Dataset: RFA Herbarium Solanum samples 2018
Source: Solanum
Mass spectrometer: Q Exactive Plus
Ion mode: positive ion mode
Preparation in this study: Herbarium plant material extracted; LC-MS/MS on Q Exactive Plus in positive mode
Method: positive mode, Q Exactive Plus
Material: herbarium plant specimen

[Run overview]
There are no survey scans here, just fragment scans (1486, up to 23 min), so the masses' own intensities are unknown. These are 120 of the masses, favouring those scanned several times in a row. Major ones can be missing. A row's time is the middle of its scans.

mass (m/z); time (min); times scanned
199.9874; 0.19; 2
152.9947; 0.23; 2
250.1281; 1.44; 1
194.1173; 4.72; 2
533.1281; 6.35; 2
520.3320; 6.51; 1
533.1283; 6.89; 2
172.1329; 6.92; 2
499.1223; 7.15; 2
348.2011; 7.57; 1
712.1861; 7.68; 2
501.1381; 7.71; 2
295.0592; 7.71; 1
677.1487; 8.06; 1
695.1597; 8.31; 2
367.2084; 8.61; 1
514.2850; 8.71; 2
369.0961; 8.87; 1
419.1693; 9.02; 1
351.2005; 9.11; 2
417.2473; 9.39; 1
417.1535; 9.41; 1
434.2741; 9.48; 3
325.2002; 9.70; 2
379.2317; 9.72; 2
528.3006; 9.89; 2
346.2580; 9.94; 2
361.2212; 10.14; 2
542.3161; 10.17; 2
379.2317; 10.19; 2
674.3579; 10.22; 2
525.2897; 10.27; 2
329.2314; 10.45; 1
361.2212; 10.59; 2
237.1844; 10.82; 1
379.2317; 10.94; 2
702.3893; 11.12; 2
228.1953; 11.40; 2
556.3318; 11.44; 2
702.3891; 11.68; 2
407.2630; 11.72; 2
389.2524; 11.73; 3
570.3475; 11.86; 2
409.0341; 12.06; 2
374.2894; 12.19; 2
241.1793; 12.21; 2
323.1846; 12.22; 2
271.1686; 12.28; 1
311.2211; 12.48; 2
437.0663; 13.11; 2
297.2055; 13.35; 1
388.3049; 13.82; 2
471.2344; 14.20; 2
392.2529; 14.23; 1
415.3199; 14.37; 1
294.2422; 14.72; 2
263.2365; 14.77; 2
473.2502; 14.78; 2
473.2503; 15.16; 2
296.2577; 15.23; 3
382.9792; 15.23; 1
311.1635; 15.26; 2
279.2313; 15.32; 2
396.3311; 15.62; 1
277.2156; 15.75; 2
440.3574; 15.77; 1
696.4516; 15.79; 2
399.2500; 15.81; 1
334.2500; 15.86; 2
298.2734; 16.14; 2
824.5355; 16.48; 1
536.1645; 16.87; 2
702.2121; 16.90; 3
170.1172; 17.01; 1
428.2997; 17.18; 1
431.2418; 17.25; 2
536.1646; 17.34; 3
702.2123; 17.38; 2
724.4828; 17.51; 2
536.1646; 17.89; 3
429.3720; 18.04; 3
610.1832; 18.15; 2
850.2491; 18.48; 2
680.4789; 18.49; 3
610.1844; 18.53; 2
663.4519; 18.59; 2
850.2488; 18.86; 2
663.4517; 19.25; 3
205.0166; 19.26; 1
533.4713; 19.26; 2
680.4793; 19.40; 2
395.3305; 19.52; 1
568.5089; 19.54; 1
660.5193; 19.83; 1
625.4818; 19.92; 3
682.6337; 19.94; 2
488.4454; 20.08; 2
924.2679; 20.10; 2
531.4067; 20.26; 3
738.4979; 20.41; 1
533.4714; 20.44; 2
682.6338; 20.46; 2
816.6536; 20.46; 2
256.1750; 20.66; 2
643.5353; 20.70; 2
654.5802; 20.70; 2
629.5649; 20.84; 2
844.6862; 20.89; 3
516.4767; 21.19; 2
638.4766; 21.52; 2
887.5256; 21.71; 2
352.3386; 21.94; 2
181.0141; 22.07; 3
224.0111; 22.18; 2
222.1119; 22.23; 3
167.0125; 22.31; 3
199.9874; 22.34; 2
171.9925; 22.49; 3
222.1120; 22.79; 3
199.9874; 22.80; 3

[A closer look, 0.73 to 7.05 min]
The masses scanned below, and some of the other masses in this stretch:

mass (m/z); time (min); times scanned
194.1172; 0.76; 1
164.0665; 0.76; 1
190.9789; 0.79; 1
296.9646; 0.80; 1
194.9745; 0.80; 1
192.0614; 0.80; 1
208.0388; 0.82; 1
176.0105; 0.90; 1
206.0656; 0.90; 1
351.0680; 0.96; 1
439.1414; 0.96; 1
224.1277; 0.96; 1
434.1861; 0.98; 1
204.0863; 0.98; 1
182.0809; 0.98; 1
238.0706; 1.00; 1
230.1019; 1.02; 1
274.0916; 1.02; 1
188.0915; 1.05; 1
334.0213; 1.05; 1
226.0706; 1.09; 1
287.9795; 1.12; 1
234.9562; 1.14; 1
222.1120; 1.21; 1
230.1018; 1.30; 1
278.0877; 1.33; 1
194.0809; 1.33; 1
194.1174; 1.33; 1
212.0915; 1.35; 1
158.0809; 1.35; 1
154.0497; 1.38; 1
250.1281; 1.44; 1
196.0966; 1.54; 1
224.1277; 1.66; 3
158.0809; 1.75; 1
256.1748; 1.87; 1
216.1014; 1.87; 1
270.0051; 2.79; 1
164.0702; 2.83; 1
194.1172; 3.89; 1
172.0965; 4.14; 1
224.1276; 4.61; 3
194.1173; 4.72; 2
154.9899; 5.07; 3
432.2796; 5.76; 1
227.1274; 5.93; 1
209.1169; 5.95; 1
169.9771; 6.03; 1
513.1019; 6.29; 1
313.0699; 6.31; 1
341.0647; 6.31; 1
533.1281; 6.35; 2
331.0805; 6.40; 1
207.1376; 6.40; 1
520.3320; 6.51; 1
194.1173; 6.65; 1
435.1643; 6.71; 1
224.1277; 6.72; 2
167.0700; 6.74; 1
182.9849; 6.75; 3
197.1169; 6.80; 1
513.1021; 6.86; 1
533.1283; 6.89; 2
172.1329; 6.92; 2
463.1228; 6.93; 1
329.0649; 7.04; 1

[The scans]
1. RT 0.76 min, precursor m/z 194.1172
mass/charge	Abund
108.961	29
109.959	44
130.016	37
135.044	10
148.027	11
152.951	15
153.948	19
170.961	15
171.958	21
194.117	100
Tentative composition C11H16NO2+. Some main peaks are unassigned, so the spectrum may be mixed.

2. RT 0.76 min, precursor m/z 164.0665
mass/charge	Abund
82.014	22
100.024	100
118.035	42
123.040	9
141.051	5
Likely magnesium adduct ion: MgC6H10N3O+. Confidence 0.56.

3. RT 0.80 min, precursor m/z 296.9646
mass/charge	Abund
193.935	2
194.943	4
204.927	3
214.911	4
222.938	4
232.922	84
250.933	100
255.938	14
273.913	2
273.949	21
Reads as inorganic or metal-containing ion. Confidence 0.80.

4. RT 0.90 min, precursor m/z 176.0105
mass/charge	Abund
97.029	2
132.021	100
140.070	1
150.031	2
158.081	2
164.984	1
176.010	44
Mass differences fit CO2 to 132.021. Ranked ion formulas (unconfirmed): C6H7ClNO3+, score 0.26.

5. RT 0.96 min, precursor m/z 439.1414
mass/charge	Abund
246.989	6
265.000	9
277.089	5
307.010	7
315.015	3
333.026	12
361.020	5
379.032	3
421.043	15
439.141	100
Composition C15H28NaO13+; not identified further. Another ion of the same compound would help confirm this.

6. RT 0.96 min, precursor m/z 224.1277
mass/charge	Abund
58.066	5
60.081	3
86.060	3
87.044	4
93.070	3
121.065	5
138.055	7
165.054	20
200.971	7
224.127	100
Tentative composition C12H18NO3+. Confidence 0.75.
Assigned peaks:
  224.127: C12H18NO3+ (precursor)
  165.054: C9H9O3+
  138.055: C7H8NO2+
  121.065: C8H9O+
  93.070: C7H9+
  87.044: C4H7O2+
  86.060: C4H8NO+
  60.081: C3H10N+
  58.066: C3H8N+

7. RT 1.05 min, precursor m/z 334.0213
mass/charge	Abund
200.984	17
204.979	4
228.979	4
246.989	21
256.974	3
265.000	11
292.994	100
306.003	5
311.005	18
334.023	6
Tentative composition C10H15ClNNaO6P+. Confidence 0.55.
Assigned peaks:
  334.023: C10H15ClNNaO6P+ (precursor)
  292.994: C8H12ClNaO6P+
  265.000: C7H12ClNaO5P+
  246.989: C7H10ClNaO4P+
  228.979: C7H8ClNaO3P+

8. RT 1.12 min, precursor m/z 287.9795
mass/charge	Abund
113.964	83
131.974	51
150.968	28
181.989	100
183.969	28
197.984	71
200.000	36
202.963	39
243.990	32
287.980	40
Reads as inorganic or metal-containing ion. Confidence 0.80.

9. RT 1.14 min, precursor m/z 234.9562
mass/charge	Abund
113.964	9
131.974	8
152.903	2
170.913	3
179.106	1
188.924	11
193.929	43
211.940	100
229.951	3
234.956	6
Reads as inorganic or metal-containing ion. Confidence 0.80.

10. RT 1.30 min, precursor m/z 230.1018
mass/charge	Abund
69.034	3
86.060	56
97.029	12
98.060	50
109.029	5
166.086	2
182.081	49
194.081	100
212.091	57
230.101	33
Composition C10H16NO5+; not identified further. Confidence 1.00.
Assigned peaks:
  230.101: C10H16NO5+ (precursor)
  212.091: C10H14NO4+
  194.081: C10H12NO3+
  182.081: C9H12NO3+
  109.029: C6H5O2+
  98.060: C5H8NO+
  97.029: C5H5O2+
  86.060: C4H8NO+
Structure candidates for C10H17NO6 [M+H-H2O]+, most likely first:
  1-[(2,3,4,5-tetrahydroxyoxan-2-yl)methyl]pyrrolidin-2-one, O=C1CCCN1CC1(O)OCC(O)C(O)C1O 0.21
  O=C1CCCN1CC1(O)OC(CO)C(O)C1O (in silico) 0.08
  other 0.71

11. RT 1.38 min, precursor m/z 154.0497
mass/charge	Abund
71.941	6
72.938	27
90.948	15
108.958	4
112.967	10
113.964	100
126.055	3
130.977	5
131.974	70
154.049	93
Reads as inorganic or metal-containing ion. Confidence 0.80.

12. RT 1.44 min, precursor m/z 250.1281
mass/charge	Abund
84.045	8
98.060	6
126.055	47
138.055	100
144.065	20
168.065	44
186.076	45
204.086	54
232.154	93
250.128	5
[M+H]+ of C10H19NO6; best candidate, uncertain: CCOC1OC(CO)C(O)C(O)C1NC(C)=O. Confidence 0.57. Likely class: Organooxygen compounds.
Assigned peaks:
  250.128: C10H20NO6+ (precursor)
  204.086: C8H14NO5+
  186.076: C8H12NO4+
  168.065: C8H10NO3+
  144.065: C6H10NO3+
  138.055: C7H8NO2+
  126.055: C6H8NO2+
  98.060: C5H8NO+
  84.045: C4H6NO+
Structure candidates for C10H19NO6 [M+H]+, most likely first:
  CCOC1OC(CO)C(O)C(O)C1NC(C)=O 0.57
  other 0.43

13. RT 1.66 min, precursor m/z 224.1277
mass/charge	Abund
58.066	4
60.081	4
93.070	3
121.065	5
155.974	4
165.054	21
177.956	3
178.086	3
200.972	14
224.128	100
Tentative composition C12H18NO3+. Confidence 0.66.
Assigned peaks:
  224.128: C12H18NO3+ (precursor)
  178.086: C10H12NO2+
  165.054: C9H9O3+
  121.065: C8H9O+
  93.070: C7H9+
  60.081: C3H10N+
  58.066: C3H8N+

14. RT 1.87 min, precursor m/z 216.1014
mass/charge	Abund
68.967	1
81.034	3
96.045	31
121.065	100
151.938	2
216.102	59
C13H14NO2+; most likely C13H13NO2 as [M+H]+. No structure assigned. Confidence 0.80.
Assigned peaks:
  216.102: C13H14NO2+ (precursor)
  121.065: C8H9O+
  96.045: C5H6NO+

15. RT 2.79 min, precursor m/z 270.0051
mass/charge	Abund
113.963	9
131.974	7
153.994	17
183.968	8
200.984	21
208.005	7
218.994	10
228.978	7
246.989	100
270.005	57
Likely iron adduct ion: FeC9H12NO5+. Confidence 0.94.

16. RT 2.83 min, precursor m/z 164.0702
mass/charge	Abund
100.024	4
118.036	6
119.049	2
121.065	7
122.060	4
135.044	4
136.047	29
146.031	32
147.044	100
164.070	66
Tentative composition C9H10NO2+. This spectrum alone may not be enough to confirm it. Confidence 0.54.
Assigned peaks:
  164.070: C9H10NO2+ (precursor)
  147.044: C9H7O2+
  135.044: C8H7O2+
  122.060: C7H8NO+
  121.065: C8H9O+

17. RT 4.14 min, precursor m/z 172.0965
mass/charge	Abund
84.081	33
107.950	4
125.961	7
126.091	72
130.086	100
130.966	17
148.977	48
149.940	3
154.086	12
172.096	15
C8H14NO3+; most likely C8H13NO3 as [M+H]+. No structure assigned. Confidence 0.88. Likely class: Carboxylic acids and derivatives.
Assigned peaks:
  172.096: C8H14NO3+ (precursor)
  154.086: C8H12NO2+
  130.086: C6H12NO2+
  126.091: C7H12NO+
  84.081: C5H10N+

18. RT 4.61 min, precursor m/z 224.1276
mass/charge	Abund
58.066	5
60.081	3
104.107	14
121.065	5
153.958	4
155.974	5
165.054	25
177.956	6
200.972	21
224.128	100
Tentative composition C12H18NO3+. Confidence 0.66.
Assigned peaks:
  224.128: C12H18NO3+ (precursor)
  165.054: C9H9O3+
  121.065: C8H9O+
  104.107: C5H14NO+
  60.081: C3H10N+
  58.066: C3H8N+

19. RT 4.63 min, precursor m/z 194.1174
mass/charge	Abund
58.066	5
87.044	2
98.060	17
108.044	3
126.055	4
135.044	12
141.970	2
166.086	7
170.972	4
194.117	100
Tentative composition C11H16NO2+. Confidence 0.89.
Assigned peaks:
  194.117: C11H16NO2+ (precursor)
  166.086: C9H12NO2+
  135.044: C8H7O2+
  126.055: C6H8NO2+
  108.044: C6H6NO+
  98.060: C5H8NO+
  87.044: C4H7O2+
  58.066: C3H8N+

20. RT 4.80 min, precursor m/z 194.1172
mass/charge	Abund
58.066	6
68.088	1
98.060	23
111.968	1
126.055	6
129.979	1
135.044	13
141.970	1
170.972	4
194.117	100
Composition C11H16NO2+; not identified further. Confidence 0.99.
Assigned peaks:
  194.117: C11H16NO2+ (precursor)
  135.044: C8H7O2+
  126.055: C6H8NO2+
  98.060: C5H8NO+
  58.066: C3H8N+

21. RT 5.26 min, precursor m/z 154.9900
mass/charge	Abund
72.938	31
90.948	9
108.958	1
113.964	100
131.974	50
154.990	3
Reads as inorganic or metal-containing ion. Confidence 0.80.

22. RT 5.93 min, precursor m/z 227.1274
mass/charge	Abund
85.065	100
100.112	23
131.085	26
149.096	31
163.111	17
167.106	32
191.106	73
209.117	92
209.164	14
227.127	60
Likely 12-hydroxyjasmonic acid, O=C(O)CC1CCC(=O)C1CC=CCCO or a close isomer (C12H18O4, [M+H]+). Confidence 0.70.
Assigned peaks:
  227.127: C12H19O4+ (precursor)
  209.117: C12H17O3+
  191.106: C12H15O2+
  167.106: C10H15O2+
  163.111: C11H15O+
  149.096: C10H13O+
  131.085: C10H11+
  85.065: C5H9O+
Structure candidates for C12H18O4 [M+H]+, most likely first:
  12-hydroxyjasmonic acid, O=C(O)CC1CCC(=O)C1CC=CCCO 0.46
  4'-hydroxyjasmonic acid, CC(O)C=CCC1C(=O)CCC1CC(=O)O 0.03
  other 0.51

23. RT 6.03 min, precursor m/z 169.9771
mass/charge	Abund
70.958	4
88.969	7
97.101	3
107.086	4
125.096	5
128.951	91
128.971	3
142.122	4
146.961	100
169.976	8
Reads as inorganic or metal-containing ion. Confidence 0.80.

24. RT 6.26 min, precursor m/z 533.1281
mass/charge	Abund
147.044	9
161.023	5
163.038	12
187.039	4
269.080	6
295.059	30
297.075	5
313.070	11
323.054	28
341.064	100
C25H25O13+; most likely C25H24O13 as [M+H]+. No structure assigned. Confidence 0.89.
Assigned peaks:
  341.064: C18H13O7+
  323.054: C18H11O6+
  313.070: C17H13O6+
  297.075: C17H13O5+
  295.059: C17H11O5+
  269.080: C16H13O4+
  163.038: C9H7O3+
  161.023: C9H5O3+
  147.044: C9H7O2+

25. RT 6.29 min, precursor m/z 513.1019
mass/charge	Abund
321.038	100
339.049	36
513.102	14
Tentative composition C25H21O12+. Confidence 0.76.
Assigned peaks:
  513.102: C25H21O12+ (precursor)
  339.049: C18H11O7+

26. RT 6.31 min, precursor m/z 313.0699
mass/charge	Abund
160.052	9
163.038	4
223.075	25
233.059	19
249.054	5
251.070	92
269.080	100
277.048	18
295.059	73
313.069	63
[M+H]+ of C17H12O6; a weak lead is O=C(O)c1cc(-c2ccc(O)c(O)c2)c2cc(O)c(O)cc2c1 or something close to it. Confidence 0.53. Likely class: Naphthalenes.
Assigned peaks:
  313.069: C17H13O6+ (precursor)
  295.059: C17H11O5+
  277.048: C17H9O4+
  269.080: C16H13O4+
  251.070: C16H11O3+
  249.054: C16H9O3+
  233.059: C16H9O2+
  223.075: C15H11O2+
  163.038: C9H7O3+
Structure candidates for C17H12O6 [M+H]+, most likely first:
  O=C(O)c1cc(-c2ccc(O)c(O)c2)c2cc(O)c(O)cc2c1 0.25
  O=C(O)c1ccc2c(-c3ccc(O)c(O)c3)cc(O)c(O)c2c1 0.04
  other 0.71

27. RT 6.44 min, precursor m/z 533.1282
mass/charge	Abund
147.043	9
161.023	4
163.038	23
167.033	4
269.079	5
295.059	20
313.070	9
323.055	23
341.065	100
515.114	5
C25H25O13+; most likely C25H24O13 as [M+H]+. No structure assigned. Confidence 0.89.
Assigned peaks:
  341.065: C18H13O7+
  323.055: C18H11O6+
  313.070: C17H13O6+
  295.059: C17H11O5+
  269.079: C16H13O4+
  167.033: C8H7O4+
  163.038: C9H7O3+
  161.023: C9H5O3+
  147.043: C9H7O2+

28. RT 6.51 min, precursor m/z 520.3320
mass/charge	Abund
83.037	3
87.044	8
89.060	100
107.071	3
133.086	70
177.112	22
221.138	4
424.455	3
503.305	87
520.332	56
Tentative: undecaethylene glycol (C22H46O12, [M+NH4]+), OCCOCCOCCOCCOCCOCCOCCOCCOCCOCCOCCO, or a close isomer.
Assigned peaks:
  520.332: C22H50NO12+ (precursor)
  503.305: C22H47O12+
  221.138: C10H21O5+
  177.112: C8H17O4+
  133.086: C6H13O3+
  89.060: C4H9O2+
  87.044: C4H7O2+

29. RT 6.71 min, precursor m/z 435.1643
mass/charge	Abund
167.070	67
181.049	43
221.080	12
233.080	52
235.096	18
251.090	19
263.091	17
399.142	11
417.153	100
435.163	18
[M+H]+ of C22H26O9; a weak lead is Ciwujiatone, COc1cc(C(=O)C2COC(c3cc(OC)c(O)c(OC)c3)C2CO)cc(OC)c1O or something close to it. Confidence 0.52. Likely class: Furanoid lignans.
Assigned peaks:
  435.163: C22H27O9+ (precursor)
  417.153: C22H25O8+
  399.142: C22H23O7+
  263.091: C14H15O5+
  251.090: C13H15O5+
  235.096: C13H15O4+
  233.080: C13H13O4+
  221.080: C12H13O4+
  181.049: C9H9O4+
  167.070: C9H11O3+
Structure candidates for C22H26O9 [M+H]+, most likely first:
  Ciwujiatone, COc1cc(C(=O)C2COC(c3cc(OC)c(O)c(OC)c3)C2CO)cc(OC)c1O 0.26
  COc1cc(C2OCC3C2COC3(O)c2cc(OC)c(O)c(OC)c2)cc(OC)c1O (in silico) 0.03
  other 0.71

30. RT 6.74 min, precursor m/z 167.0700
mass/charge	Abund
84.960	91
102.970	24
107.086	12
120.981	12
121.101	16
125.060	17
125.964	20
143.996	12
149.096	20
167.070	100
C9H11O3+; most likely C9H10O3 as [M+H]+. No structure assigned. Some main peaks are unassigned, so the spectrum may be mixed.

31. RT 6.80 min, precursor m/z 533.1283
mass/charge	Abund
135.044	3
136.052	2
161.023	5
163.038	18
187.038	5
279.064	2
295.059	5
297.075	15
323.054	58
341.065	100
C25H25O13+; most likely C25H24O13 as [M+H]+. No structure assigned. Confidence 0.85.
Assigned peaks:
  341.065: C18H13O7+
  323.054: C18H11O6+
  297.075: C17H13O5+
  295.059: C17H11O5+
  187.038: C11H7O3+
  163.038: C9H7O3+
  161.023: C9H5O3+
Structure candidates for C25H24O13 [M+H]+, most likely first:
  O=C(C=Cc1ccc2c(c1)OC(C(=O)O)C(c1ccc(O)c(O)c1)O2)OC1CC(O)(C(=O)O)CC(O)C1O (in silico) 0.16
  other 0.84

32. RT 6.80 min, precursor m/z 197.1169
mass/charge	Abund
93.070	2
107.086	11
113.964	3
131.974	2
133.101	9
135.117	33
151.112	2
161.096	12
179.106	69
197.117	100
Loliolide, C11H16O3, [M+H]+, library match (level 2). SMILES CC1(C)CC(O)CC2(C)OC(=O)C=C12. Belongs to Organoheterocyclic compounds / Benzofurans.
Assigned peaks:
  197.117: C11H17O3+ (precursor)
  179.106: C11H15O2+
  161.096: C11H13O+
  151.112: C10H15O+
  135.117: C10H15+
  133.101: C10H13+
  107.086: C8H11+
  93.070: C7H9+

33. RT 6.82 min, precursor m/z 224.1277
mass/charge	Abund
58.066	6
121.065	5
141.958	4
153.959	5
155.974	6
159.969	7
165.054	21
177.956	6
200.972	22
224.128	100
Tentative composition C12H18NO3+.

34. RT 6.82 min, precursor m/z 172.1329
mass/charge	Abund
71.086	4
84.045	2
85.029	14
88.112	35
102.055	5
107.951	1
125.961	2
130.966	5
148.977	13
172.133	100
C9H18NO2+; most likely C9H17NO2 as [M+H]+. No structure assigned. Confidence 0.96.
Assigned peaks:
  172.133: C9H18NO2+ (precursor)
  102.055: C4H8NO2+
  88.112: C5H14N+
  85.029: C4H5O2+
  84.045: C4H6NO+
  71.086: C5H11+
Structure candidates for C9H17NO2 [M+H]+, most likely first:
  4-oxo-N-pentylbutanamide, CCCCCNC(=O)CCC=O 0.10
  N-(3-methylbutyl)-4-oxobutanamide, CC(C)CCNC(=O)CCC=O 0.03
  CCC(C)CNC(=O)CCC=O (in silico) 0.03
  other 0.84

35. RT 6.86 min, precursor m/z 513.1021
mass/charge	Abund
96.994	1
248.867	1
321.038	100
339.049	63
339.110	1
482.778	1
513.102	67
Tentative composition C25H21O12+. Confidence 0.76.
Assigned peaks:
  513.102: C25H21O12+ (precursor)
  339.049: C18H11O7+

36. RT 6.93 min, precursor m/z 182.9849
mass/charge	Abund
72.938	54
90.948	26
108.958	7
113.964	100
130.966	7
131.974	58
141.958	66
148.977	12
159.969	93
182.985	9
Reads as inorganic or metal-containing ion. Confidence 0.80.

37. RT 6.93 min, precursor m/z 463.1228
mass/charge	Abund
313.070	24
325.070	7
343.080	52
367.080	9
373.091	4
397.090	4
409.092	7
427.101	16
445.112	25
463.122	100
Composition C22H23O11+; not identified further. Confidence 1.00. Likely class: Flavonoids.
Assigned peaks:
  463.122: C22H23O11+ (precursor)
  445.112: C22H21O10+
  427.101: C22H19O9+
  409.092: C22H17O8+
  397.090: C21H17O8+
  373.091: C19H17O8+
  367.080: C20H15O7+
  343.080: C18H15O7+
  325.070: C18H13O6+
  313.070: C17H13O6+

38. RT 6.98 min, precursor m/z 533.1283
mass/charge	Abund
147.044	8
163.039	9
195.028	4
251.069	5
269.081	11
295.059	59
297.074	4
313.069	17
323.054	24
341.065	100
C25H25O13+; most likely C25H24O13 as [M+H]+. No structure assigned. Confidence 0.92.
Assigned peaks:
  341.065: C18H13O7+
  323.054: C18H11O6+
  313.069: C17H13O6+
  295.059: C17H11O5+
  269.081: C16H13O4+
  251.069: C16H11O3+
  195.028: C9H7O5+
  163.039: C9H7O3+
  147.044: C9H7O2+

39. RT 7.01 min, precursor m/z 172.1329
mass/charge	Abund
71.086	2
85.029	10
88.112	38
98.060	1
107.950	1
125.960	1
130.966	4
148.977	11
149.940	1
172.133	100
C9H18NO2+; most likely C9H17NO2 as [M+H]+. No structure assigned. Confidence 0.95.
Assigned peaks:
  172.133: C9H18NO2+ (precursor)
  88.112: C5H14N+
  85.029: C4H5O2+
  71.086: C5H11+
Structure candidates for C9H17NO2 [M+H]+, most likely first:
  4-oxo-N-pentylbutanamide, CCCCCNC(=O)CCC=O 0.10
  N-(3-methylbutyl)-4-oxobutanamide, CC(C)CCNC(=O)CCC=O 0.03
  CCC(C)CNC(=O)CCC=O (in silico) 0.03
  other 0.84

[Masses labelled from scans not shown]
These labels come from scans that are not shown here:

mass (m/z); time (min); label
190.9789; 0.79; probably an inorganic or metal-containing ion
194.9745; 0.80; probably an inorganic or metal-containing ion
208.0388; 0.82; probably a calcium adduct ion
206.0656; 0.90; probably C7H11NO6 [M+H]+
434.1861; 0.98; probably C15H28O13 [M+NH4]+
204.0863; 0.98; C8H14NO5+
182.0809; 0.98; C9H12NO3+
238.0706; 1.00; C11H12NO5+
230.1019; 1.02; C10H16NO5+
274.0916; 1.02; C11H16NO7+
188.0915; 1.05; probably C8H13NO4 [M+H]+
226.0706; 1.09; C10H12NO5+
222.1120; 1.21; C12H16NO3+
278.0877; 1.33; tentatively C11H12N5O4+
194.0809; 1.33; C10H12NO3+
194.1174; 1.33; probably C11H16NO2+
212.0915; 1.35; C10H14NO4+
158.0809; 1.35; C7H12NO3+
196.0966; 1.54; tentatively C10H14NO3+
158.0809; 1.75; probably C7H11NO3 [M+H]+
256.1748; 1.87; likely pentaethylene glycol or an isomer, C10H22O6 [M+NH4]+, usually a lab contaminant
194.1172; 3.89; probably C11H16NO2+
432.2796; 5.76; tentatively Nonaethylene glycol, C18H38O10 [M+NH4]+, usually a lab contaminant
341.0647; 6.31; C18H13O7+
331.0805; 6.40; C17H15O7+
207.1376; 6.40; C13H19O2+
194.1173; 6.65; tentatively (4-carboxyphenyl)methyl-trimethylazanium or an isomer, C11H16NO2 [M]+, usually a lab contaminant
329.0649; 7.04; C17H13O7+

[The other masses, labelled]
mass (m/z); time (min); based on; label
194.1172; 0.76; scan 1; tentatively C11H16NO2+ (the spectrum may be mixed)
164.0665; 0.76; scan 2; probably a magnesium adduct ion
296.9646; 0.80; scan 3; probably an inorganic or metal-containing ion
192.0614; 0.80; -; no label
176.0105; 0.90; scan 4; no label
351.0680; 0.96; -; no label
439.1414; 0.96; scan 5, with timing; probably [M+Na]+ of the molecule that gives 434.1861 (C15H28O13)
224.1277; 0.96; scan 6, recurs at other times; tentatively C12H18NO3+ (perhaps background, or a peak's tail)
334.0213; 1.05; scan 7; tentatively C10H15ClNNaO6P+
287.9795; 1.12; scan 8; probably an inorganic or metal-containing ion
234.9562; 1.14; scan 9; probably an inorganic or metal-containing ion
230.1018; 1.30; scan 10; C10H16NO5+
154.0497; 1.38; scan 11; probably an inorganic or metal-containing ion
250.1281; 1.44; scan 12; tentatively CCOC1OC(CO)C(O)C(O)C1NC(C)=O, C10H19NO6 [M+H]+
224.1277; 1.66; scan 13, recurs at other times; tentatively C12H18NO3+ (perhaps background, or a peak's tail)
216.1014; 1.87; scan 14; probably C13H13NO2 [M+H]+
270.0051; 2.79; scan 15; probably an iron adduct ion
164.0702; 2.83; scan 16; tentatively C9H10NO2+
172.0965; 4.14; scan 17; probably C8H13NO3 [M+H]+
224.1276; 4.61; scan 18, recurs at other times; tentatively C12H18NO3+ (perhaps background, or a peak's tail)
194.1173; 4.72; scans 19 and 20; tentatively C11H16NO2+
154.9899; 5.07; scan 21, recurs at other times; probably an inorganic or metal-containing ion (perhaps background, or a peak's tail)
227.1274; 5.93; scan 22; likely 12-hydroxyjasmonic acid or an isomer, C12H18O4 [M+H]+
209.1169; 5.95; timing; probably [M+H-H2O]+ of the molecule that gives 227.1274 (likely 12-hydroxyjasmonic acid or an isomer)
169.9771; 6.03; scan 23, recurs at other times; probably an inorganic or metal-containing ion (perhaps background, or a peak's tail)
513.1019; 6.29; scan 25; tentatively C25H21O12+
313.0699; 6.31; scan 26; tentatively O=C(O)c1cc(-c2ccc(O)c(O)c2)c2cc(O)c(O)cc2c1 or an isomer, C17H12O6 [M+H]+
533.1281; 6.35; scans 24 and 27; probably C25H24O13 [M+H]+
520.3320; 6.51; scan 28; tentatively undecaethylene glycol or an isomer, C22H46O12 [M+NH4]+, usually a lab contaminant
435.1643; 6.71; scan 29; tentatively Ciwujiatone or an isomer, C22H26O9 [M+H]+
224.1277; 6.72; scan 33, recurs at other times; tentatively C12H18NO3+ (perhaps background, or a peak's tail)
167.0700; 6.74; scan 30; probably C9H10O3 [M+H]+ (the spectrum may be mixed)
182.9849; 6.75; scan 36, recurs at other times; probably an inorganic or metal-containing ion (perhaps background, or a peak's tail)
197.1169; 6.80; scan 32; putatively Loliolide, C11H16O3 [M+H]+
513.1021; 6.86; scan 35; tentatively C25H21O12+
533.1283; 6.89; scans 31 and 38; probably C25H24O13 [M+H]+
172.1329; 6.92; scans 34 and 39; probably C9H17NO2 [M+H]+
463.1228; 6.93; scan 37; C22H23O11+

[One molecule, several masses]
- At 0.98 min, 2 masses probably come from one molecule, C15H28O13: 434.1861 [M+NH4]+ and 439.1414 [M+Na]+.
- At 5.93 min, 2 masses probably come from one molecule, likely 12-hydroxyjasmonic acid or an isomer (C12H18O4): 227.1274 [M+H]+ and 209.1169 [M+H-H2O]+.